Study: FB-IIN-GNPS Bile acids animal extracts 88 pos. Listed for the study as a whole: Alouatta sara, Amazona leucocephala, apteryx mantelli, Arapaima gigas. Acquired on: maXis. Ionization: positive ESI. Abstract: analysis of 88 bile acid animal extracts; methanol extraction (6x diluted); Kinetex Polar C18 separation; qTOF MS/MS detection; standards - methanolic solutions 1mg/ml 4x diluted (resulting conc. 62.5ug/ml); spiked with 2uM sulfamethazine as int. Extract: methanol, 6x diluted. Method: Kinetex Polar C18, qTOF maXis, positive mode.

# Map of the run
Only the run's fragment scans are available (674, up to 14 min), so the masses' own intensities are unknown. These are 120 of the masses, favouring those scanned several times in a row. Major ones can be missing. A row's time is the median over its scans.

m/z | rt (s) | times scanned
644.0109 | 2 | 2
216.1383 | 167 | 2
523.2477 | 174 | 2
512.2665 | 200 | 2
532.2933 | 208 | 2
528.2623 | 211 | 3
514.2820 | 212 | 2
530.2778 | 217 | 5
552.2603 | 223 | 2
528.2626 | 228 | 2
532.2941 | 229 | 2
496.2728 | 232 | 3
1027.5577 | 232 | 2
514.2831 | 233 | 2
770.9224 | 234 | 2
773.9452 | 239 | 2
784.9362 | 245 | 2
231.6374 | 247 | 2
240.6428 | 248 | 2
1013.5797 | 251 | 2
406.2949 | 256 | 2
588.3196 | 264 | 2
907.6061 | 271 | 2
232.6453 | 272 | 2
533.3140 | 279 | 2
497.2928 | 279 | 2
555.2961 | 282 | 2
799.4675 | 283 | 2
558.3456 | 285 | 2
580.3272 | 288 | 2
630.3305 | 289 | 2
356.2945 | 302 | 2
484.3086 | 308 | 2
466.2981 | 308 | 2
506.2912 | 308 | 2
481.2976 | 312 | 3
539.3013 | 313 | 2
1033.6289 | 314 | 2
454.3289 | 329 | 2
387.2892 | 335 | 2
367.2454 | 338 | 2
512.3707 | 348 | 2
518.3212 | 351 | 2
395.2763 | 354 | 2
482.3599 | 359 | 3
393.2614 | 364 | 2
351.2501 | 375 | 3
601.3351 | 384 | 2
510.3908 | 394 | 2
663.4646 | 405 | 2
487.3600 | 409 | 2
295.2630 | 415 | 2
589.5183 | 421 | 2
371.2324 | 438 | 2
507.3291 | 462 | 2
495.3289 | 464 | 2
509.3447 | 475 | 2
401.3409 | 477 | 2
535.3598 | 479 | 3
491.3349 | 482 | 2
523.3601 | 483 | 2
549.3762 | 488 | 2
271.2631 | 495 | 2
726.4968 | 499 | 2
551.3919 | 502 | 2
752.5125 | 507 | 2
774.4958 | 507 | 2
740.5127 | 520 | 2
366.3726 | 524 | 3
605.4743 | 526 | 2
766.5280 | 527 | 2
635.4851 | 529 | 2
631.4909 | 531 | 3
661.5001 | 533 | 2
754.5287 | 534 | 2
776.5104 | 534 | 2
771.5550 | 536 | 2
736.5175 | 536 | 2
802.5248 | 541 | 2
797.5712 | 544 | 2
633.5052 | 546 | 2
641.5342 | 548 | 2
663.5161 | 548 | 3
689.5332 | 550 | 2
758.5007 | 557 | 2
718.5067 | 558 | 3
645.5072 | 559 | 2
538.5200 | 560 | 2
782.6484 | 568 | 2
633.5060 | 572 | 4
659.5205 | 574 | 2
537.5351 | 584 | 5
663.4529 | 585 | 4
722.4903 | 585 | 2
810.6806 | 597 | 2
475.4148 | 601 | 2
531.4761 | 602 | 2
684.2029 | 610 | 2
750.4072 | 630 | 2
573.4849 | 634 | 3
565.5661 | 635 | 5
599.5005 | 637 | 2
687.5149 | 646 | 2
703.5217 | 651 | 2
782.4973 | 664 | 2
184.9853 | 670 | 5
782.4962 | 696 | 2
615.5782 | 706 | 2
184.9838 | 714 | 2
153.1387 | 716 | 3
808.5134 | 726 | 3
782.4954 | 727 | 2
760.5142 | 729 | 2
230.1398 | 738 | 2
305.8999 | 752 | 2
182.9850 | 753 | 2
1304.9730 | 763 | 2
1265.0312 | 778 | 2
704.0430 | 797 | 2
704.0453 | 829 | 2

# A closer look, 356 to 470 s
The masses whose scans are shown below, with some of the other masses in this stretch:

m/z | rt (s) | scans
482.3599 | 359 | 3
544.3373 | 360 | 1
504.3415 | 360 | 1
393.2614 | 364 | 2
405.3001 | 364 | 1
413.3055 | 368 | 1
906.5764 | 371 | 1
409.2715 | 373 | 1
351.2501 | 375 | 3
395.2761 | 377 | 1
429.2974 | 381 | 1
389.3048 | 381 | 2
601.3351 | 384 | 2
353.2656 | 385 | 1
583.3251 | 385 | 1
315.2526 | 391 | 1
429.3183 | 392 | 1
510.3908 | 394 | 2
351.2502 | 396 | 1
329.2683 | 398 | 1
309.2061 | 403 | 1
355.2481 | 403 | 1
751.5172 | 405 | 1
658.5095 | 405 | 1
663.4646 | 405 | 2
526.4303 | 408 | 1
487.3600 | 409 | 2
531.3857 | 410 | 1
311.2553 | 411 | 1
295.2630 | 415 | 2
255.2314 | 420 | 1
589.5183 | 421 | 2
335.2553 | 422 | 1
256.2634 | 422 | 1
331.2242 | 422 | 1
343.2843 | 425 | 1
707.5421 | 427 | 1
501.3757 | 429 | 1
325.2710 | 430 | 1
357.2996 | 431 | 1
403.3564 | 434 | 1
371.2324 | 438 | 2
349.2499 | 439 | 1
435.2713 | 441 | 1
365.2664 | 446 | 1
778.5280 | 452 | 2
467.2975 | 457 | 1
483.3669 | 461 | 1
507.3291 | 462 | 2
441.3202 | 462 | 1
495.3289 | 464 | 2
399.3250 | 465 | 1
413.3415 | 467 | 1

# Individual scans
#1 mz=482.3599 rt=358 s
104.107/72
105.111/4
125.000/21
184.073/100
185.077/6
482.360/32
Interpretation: Probably LPC O-16:0, C24H52NO6P, as [M+H]+. Estimated probability 0.89.
Assigned peaks: 104.107 C5H14NO+ | 125.000 C2H6O4P+ | 184.073 C5H15NO4P+ | 482.360 C24H53NO6P+ precursor

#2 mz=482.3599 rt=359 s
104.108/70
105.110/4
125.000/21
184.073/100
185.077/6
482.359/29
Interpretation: Composition C24H53NO6P+; not identified further. Estimated probability 1.00. Likely class: Glycerophospholipids.
Assigned peaks: 104.108 C5H14NO+ | 125.000 C2H6O4P+ | 184.073 C5H15NO4P+ | 482.359 C24H53NO6P+ precursor

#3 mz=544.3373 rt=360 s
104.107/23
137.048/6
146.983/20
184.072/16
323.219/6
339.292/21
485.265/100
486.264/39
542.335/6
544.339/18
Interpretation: C26H52NNaO7P+; most likely C26H52NO7P as [M+Na]+. No structure assigned. Estimated probability 0.93. Likely class: Glycerophospholipids.
Assigned peaks: 104.107 C5H14NO+ | 146.983 C4H4O4P+ | 323.219 C17H32NaO4+ | 339.292 C24H37N+• | 485.265 C23H43NaO7P+ loss of C3H9N

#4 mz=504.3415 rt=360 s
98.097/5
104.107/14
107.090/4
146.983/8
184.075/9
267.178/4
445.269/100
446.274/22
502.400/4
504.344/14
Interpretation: Comes out with scan 1, and together they fit one molecule, C24H52NO6P, as [M+H]+ there and [M+Na]+ here. Tentatively the lipid LPC O-16:0 (C24H52NO6P, [M+Na]+). Estimated probability 0.53.
Assigned peaks: 98.097 C6H12N+ | 104.107 C5H14NO+ | 146.983 C4H4O4P+ | 445.269 C21H43NaO6P+ loss of C3H9N | 504.344 C24H52NNaO6P+ precursor

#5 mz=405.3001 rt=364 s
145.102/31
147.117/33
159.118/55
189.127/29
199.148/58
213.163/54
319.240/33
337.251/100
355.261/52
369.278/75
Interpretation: C25H41O4+; most likely C25H40O4 as [M+H]+. No structure assigned. Estimated probability 0.92.
Structure candidates for C25H40O4 [M+H]+, most likely first: COC(=O)CCC(C)C1CCC2C3C(=O)CC4CC(O)CCC4(C)C3CCC12C, p=0.24 | COC(=O)CCC(C)C1CCC2C3CC(=O)C4CC(O)CCC4(C)C3CCC12C, p=0.08 | something else, p=0.68
Assigned peaks: 145.102 C11H13+ | 147.117 C11H15+ | 159.118 C12H15+ | 189.127 C13H17O+ | 199.148 C15H19+ | 213.163 C16H21+ loss of C9H20O4 | 337.251 C24H33O+ | 369.278 C25H37O2+ loss of 2 H2O

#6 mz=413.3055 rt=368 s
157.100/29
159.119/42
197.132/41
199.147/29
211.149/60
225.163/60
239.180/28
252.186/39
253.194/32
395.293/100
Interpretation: C27H41O3+; most likely C27H44O5 as [M+H-2H2O]+. No structure assigned. Estimated probability 0.92. Likely class: Steroids and steroid derivatives.
Assigned peaks: 197.132 C15H17+ | 199.147 C15H19+ | 211.149 C16H19+ | 239.180 C18H23+ loss of C9H18O3 | 252.186 C19H24+• | 395.293 C27H39O2+ loss of H2O

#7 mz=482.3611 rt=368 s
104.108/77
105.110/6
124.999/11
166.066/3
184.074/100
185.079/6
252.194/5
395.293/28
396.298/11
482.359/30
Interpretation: Probably LPC O-16:0, C24H52NO6P, as [M+H]+. Estimated probability 0.72.
Assigned peaks: 104.108 C5H14NO+ | 124.999 C2H6O4P+ | 184.074 C5H15NO4P+ | 395.293 C20H44O5P+ loss of C4H9NO | 482.359 C24H53NO6P+ precursor

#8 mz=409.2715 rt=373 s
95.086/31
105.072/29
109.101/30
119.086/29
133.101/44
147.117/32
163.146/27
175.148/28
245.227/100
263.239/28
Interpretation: Low-mass fragments fit 147.117 C11H15+, 133.101 C10H13+, 119.086 C9H11+, 109.101 C8H13+, 95.086 C7H11+.

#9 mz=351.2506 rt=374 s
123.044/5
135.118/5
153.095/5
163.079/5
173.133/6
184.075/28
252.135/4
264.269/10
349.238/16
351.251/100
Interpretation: Low-mass fragments fit 123.044 C7H7O2+.

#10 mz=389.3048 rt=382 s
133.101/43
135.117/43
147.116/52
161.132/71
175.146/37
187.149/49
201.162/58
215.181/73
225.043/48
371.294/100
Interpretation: Best ion formula, uncertain: C25H41O3+. This spectrum alone may not be enough to confirm it.

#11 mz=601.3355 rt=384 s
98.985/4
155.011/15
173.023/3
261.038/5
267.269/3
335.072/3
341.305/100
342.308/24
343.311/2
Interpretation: Probably LPI 18:0, C27H53O12P, as [M+H]+. Estimated probability 0.78.
Assigned peaks: 98.985 H4O4P+ | 155.011 C3H8O5P+ | 341.305 C21H41O3+

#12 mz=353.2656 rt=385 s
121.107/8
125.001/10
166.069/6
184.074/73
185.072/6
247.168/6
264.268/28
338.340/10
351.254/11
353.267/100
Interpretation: Unassigned.

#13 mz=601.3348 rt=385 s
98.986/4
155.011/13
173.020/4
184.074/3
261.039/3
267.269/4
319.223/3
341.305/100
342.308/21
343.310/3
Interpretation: Probably LPI 18:0, C27H53O12P, as [M+H]+. Estimated probability 0.78.
Assigned peaks: 155.011 C3H8O5P+ | 173.020 C3H10O6P+ | 341.305 C21H41O3+

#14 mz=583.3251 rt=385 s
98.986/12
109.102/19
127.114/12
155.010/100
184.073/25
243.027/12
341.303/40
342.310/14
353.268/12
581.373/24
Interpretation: Best ion formula, uncertain: C27H52O11P+. This ion alone may not settle the call. Estimated probability 0.50.
Assigned peaks: 109.102 C8H13+ | 155.010 C3H8O5P+ | 243.027 C6H12O8P+ | 353.268 C21H37O4+

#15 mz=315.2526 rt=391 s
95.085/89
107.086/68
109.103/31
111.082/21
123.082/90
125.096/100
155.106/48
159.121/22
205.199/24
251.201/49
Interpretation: C18H35O4+; most likely C18H34O4 as [M+H]+. No structure assigned. Estimated probability 0.74.
Assigned peaks: 95.085 C7H11+ | 107.086 C8H11+ | 125.096 C8H13O+ loss of C10H22O3 | 155.106 C9H15O2+ loss of C9H20O2 | 251.201 C16H27O2+

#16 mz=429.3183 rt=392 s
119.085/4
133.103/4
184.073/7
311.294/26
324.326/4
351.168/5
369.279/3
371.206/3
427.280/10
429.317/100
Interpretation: Low-mass fragments fit 119.085 C9H11+.

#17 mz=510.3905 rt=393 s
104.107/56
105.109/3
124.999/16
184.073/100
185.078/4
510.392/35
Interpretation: Probably LPC O-18:0, C26H56NO6P, as [M+H]+. Estimated probability 0.76.
Assigned peaks: 104.107 C5H14NO+ | 124.999 C2H6O4P+ | 184.073 C5H15NO4P+ | 510.392 C26H57NO6P+ precursor

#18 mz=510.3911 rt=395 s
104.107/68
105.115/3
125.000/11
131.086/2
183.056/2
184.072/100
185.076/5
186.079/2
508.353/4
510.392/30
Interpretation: Probably LPC O-18:0, C26H56NO6P, as [M+H]+. Estimated probability 0.75.
Assigned peaks: 104.107 C5H14NO+ | 125.000 C2H6O4P+ | 184.072 C5H15NO4P+ | 510.392 C26H57NO6P+ precursor

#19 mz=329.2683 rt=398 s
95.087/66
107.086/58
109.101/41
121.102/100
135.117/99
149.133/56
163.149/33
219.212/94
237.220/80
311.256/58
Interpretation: C19H37O4+; most likely C19H36O4 as [M+H]+. No structure assigned. Estimated probability 0.96.
Assigned peaks: 107.086 C8H11+ | 109.101 C8H13+ | 121.102 C9H13+ | 135.117 C10H15+ | 149.133 C11H17+ | 163.149 C12H19+

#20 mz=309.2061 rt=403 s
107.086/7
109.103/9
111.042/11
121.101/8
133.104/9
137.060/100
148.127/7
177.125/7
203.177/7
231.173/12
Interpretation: C18H29O4+; most likely C18H28O4 as [M+H]+. No structure assigned. Estimated probability 0.72.
Assigned peaks: 107.086 C8H11+ | 121.101 C9H13+ loss of C9H16O4 | 137.060 C8H9O2+ loss of C10H20O2 | 231.173 C16H23O+ loss of C2H6O3

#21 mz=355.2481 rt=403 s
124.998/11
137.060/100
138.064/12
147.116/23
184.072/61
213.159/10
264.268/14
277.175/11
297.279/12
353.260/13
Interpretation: Low-mass fragments fit 137.060 C8H9O2+.

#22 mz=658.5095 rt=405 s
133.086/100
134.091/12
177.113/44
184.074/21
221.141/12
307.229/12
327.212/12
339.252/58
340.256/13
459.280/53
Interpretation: Tentatively C13-Alcohol-10-ethoxylate, CCCCCCCCCCCCCOCCOCCOCCOCCOCCOCCOCCOCCOCCOCCO or a related isomer (C33H68O11, [M+NH4]+). Estimated probability 0.50.
Assigned peaks: 133.086 C6H13O3+ | 177.113 C8H17O4+ | 221.141 C13H19NO2+• | 307.229 C22H29N+• | 339.252 C20H35O4+ | 459.280 C20H43O11+ loss of C13H29N

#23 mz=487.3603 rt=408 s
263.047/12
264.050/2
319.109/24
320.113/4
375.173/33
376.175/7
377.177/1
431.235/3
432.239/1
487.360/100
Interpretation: Best ion formula, uncertain: C25H52NaO7+. This ion alone may not settle the call.

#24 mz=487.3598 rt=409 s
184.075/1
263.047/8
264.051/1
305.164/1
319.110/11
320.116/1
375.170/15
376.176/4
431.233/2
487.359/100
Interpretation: Best ion formula, uncertain: C25H52NaO7+. This ion alone may not settle the call.

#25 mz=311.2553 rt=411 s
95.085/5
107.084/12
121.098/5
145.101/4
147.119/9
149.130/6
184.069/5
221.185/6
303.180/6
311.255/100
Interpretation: Low-mass fragments fit 95.085 C7H11+.

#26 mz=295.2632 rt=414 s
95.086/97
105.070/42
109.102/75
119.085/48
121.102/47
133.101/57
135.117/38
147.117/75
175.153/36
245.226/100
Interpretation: C19H35O2+; most likely C19H34O2 as [M+H]+. No structure assigned. Estimated probability 0.78. Likely class: Fatty Acyls. This scan alone may not settle the call.
Assigned peaks: 95.086 C7H11+ | 105.070 C8H9+ | 109.102 C8H13+ loss of C11H22O2 | 119.085 C9H11+ | 121.102 C9H13+ loss of C10H22O2 | 133.101 C10H13+ | 135.117 C10H15+ loss of C9H20O2 | 147.117 C11H15+ | 245.226 C18H29+

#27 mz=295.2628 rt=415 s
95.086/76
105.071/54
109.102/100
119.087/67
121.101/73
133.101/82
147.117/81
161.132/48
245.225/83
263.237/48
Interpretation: C19H35O2+; most likely C19H34O2 as [M+H]+. No structure assigned. Estimated probability 0.80. Likely class: Fatty Acyls.
Assigned peaks: 95.086 C7H11+ | 109.102 C8H13+ loss of C11H22O2 | 121.101 C9H13+ loss of C10H22O2 | 133.101 C10H13+ | 147.117 C11H15+ | 161.132 C12H17+ | 263.237 C18H31O+ loss of CH4O

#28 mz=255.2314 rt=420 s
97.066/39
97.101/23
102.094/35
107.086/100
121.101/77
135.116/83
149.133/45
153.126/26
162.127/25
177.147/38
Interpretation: Low-mass fragments fit 97.101 C7H13+.

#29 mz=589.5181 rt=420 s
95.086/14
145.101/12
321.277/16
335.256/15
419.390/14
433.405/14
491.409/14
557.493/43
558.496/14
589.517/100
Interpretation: Composition C38H69O4+; not identified further. Estimated probability 0.96. Likely class: Fatty Acyls.
Assigned peaks: 95.086 C7H11+ | 145.101 C11H13+ | 419.390 C28H51O2+ loss of C10H18O2 | 433.405 C29H53O2+ loss of C9H16O2 | 491.409 C31H55O4+ loss of C7H14 | 557.493 C37H65O3+ loss of CH4O | 589.517 C38H69O4+ precursor

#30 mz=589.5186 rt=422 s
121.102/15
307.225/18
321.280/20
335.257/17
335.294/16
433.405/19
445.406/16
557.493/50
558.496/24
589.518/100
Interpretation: Best ion formula, uncertain: C38H69O4+. Estimated probability 0.80.
Assigned peaks: 121.102 C9H13+ | 321.280 C21H37O2+ | 335.294 C22H39O2+ | 433.405 C29H53O2+ loss of C9H16O2 | 557.493 C37H65O3+ loss of CH4O | 589.518 C38H69O4+ precursor

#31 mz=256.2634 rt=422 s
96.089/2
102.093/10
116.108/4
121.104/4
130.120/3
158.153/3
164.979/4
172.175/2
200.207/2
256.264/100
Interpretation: C16H34NO+; most likely C16H33NO as [M+H]+. No structure assigned.

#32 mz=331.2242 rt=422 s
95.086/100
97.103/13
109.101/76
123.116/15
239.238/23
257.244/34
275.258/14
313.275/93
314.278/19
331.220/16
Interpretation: Low-mass fragments fit 123.116 C9H15+, 109.101 C8H13+.

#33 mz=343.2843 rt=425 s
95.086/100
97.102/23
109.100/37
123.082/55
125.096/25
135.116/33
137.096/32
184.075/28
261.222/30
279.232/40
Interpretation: Low-mass fragments fit 137.096 C9H13O+, 135.116 C10H15+, 97.102 C7H13+, 95.086 C7H11+.

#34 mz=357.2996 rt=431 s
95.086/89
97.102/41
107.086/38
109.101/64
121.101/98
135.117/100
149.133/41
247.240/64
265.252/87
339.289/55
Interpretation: C21H41O4+; most likely C21H40O4 as [M+H]+. No structure assigned. Estimated probability 0.95. Likely class: Glycerolipids.
Assigned peaks: 95.086 C7H11+ | 97.102 C7H13+ | 107.086 C8H11+ | 109.101 C8H13+ | 121.101 C9H13+ | 135.117 C10H15+ | 149.133 C11H17+ | 265.252 C18H33O+ loss of C3H8O3 | 339.289 C21H39O3+ loss of H2O

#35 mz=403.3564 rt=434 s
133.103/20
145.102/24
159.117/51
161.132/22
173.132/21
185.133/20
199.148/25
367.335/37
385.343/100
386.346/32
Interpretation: C27H47O2+; most likely C27H46O2 as [M+H]+. No structure assigned. Estimated probability 0.94. Likely class: Steroids and steroid derivatives.
Structure candidates for C27H46O2 [M+H]+, most likely first: CC(C)CCCC(C)C1CCC2C3CC4OC45CC(O)CCC5(C)C3CCC12C, p=0.12 | 7alpha-Hydroxycholesterol, CC(C)CCCC(C)C1CCC2C3C(O)C=C4CC(O)CCC4(C)C3CCC12C, p=0.11 | something else, p=0.77
Assigned peaks: 145.102 C11H13+ | 159.117 C12H15+ | 161.132 C12H17+ | 173.132 C13H17+ | 185.133 C14H17+ | 199.148 C15H19+ | 367.335 C27H43+ loss of 2 H2O

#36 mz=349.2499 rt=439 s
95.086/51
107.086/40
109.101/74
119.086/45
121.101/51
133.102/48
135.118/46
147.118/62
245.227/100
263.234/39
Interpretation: Low-mass fragments fit 133.102 C10H13+, 121.101 C9H13+, 119.086 C9H11+, 109.101 C8H13+, 95.086 C7H11+.

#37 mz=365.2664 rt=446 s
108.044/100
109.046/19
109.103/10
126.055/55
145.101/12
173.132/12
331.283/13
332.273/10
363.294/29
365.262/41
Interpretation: Low-mass fragments fit 173.132 C13H17+, 145.101 C11H13+, 126.055 C6H8NO2+, 108.044 C6H6NO+.

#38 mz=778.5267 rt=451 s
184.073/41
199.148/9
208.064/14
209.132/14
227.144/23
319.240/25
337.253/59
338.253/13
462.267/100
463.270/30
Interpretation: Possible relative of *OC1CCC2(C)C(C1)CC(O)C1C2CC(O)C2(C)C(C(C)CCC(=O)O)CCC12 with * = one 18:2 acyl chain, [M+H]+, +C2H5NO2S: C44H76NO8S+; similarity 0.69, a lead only.

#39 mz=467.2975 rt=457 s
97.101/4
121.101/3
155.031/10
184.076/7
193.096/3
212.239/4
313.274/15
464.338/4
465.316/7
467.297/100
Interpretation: Low-mass fragments fit 121.101 C9H13+, 97.101 C7H13+.

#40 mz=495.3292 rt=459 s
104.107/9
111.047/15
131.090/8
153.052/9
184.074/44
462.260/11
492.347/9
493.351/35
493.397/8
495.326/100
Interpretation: Low-mass fragments fit 104.107 C5H14NO+. Often a marker: 104.107 (choline); isomers are possible.

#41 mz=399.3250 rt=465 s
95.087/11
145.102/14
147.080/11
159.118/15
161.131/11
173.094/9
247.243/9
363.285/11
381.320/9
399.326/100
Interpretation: Composition C27H43O2+; not identified further.

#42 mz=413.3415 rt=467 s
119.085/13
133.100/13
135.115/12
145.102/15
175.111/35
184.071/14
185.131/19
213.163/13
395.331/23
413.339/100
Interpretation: Losses from the precursor: H2O to 395.331. Low-mass fragments fit 145.102 C11H13+, 119.085 C9H11+.

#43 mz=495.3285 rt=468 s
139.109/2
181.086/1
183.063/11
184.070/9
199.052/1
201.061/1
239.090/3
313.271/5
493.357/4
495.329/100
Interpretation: Unassigned.

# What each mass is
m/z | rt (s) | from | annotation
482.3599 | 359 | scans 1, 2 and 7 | likely LPC O-16:0, C24H52NO6P [M+H]+
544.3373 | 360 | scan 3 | probably C26H52NO7P [M+Na]+
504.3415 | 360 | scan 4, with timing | probably [M+Na]+ of the molecule that gives 482.3599 (likely LPC O-16:0)
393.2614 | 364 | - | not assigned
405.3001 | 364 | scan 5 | probably C25H40O4 [M+H]+
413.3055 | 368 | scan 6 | probably C27H44O5 [M+H-2H2O]+
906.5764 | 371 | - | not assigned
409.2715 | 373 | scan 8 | not assigned
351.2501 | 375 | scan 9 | not assigned
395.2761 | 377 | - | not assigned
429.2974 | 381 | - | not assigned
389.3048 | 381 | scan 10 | tentatively C25H41O3+
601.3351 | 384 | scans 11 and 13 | likely LPI 18:0, C27H53O12P [M+H]+
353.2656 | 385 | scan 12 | not assigned
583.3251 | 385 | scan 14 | tentatively C27H52O11P+
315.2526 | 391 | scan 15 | probably C18H34O4 [M+H]+
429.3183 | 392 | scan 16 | not assigned
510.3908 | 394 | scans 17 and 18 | likely LPC O-18:0, C26H56NO6P [M+H]+
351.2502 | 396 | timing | probably [M+Na]+ of the molecule that gives 329.2683 (C19H36O4)
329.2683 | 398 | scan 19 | probably C19H36O4 [M+H]+
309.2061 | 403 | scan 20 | probably C18H28O4 [M+H]+
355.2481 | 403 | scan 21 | not assigned
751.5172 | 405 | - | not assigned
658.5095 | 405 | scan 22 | tentatively C13-Alcohol-10-ethoxylate or an isomer, C33H68O11 [M+NH4]+, usually a lab contaminant
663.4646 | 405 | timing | probably [M+Na]+ of the molecule that gives 658.5095 (tentatively C13-Alcohol-10-ethoxylate or an isomer), usually a lab contaminant
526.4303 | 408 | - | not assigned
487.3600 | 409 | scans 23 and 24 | tentatively C25H52NaO7+
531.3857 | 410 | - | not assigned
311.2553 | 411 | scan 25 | not assigned
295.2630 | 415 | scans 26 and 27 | probably C19H34O2 [M+H]+
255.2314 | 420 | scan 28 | not assigned
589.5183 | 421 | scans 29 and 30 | C38H69O4+
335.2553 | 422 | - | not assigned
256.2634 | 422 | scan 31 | probably C16H33NO [M+H]+
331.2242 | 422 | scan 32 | not assigned
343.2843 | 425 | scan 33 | not assigned
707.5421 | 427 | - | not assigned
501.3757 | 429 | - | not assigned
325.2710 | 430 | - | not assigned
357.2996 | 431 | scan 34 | probably C21H40O4 [M+H]+
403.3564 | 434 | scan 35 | probably C27H46O2 [M+H]+
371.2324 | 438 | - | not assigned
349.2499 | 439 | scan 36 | not assigned
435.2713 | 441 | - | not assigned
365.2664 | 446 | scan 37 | not assigned
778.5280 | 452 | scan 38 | not assigned
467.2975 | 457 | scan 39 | not assigned
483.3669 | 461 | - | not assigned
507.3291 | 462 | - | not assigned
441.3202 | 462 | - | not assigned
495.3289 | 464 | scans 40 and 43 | not assigned
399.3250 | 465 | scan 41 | probably C27H43O2+
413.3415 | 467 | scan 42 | not assigned

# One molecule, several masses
- At 359 s, 2 masses probably come from one molecule, likely LPC O-16:0 (C24H52NO6P): 482.3599 [M+H]+ and 504.3415 [M+Na]+.
- At 398 s, 2 masses probably come from one molecule, C19H36O4: 329.2683 [M+H]+ and 351.2502 [M+Na]+.
- At 405 s, 2 masses probably come from one molecule, tentatively C13-Alcohol-10-ethoxylate or an isomer (C33H68O11), usually a lab contaminant: 658.5095 [M+NH4]+ and 663.4646 [M+Na]+.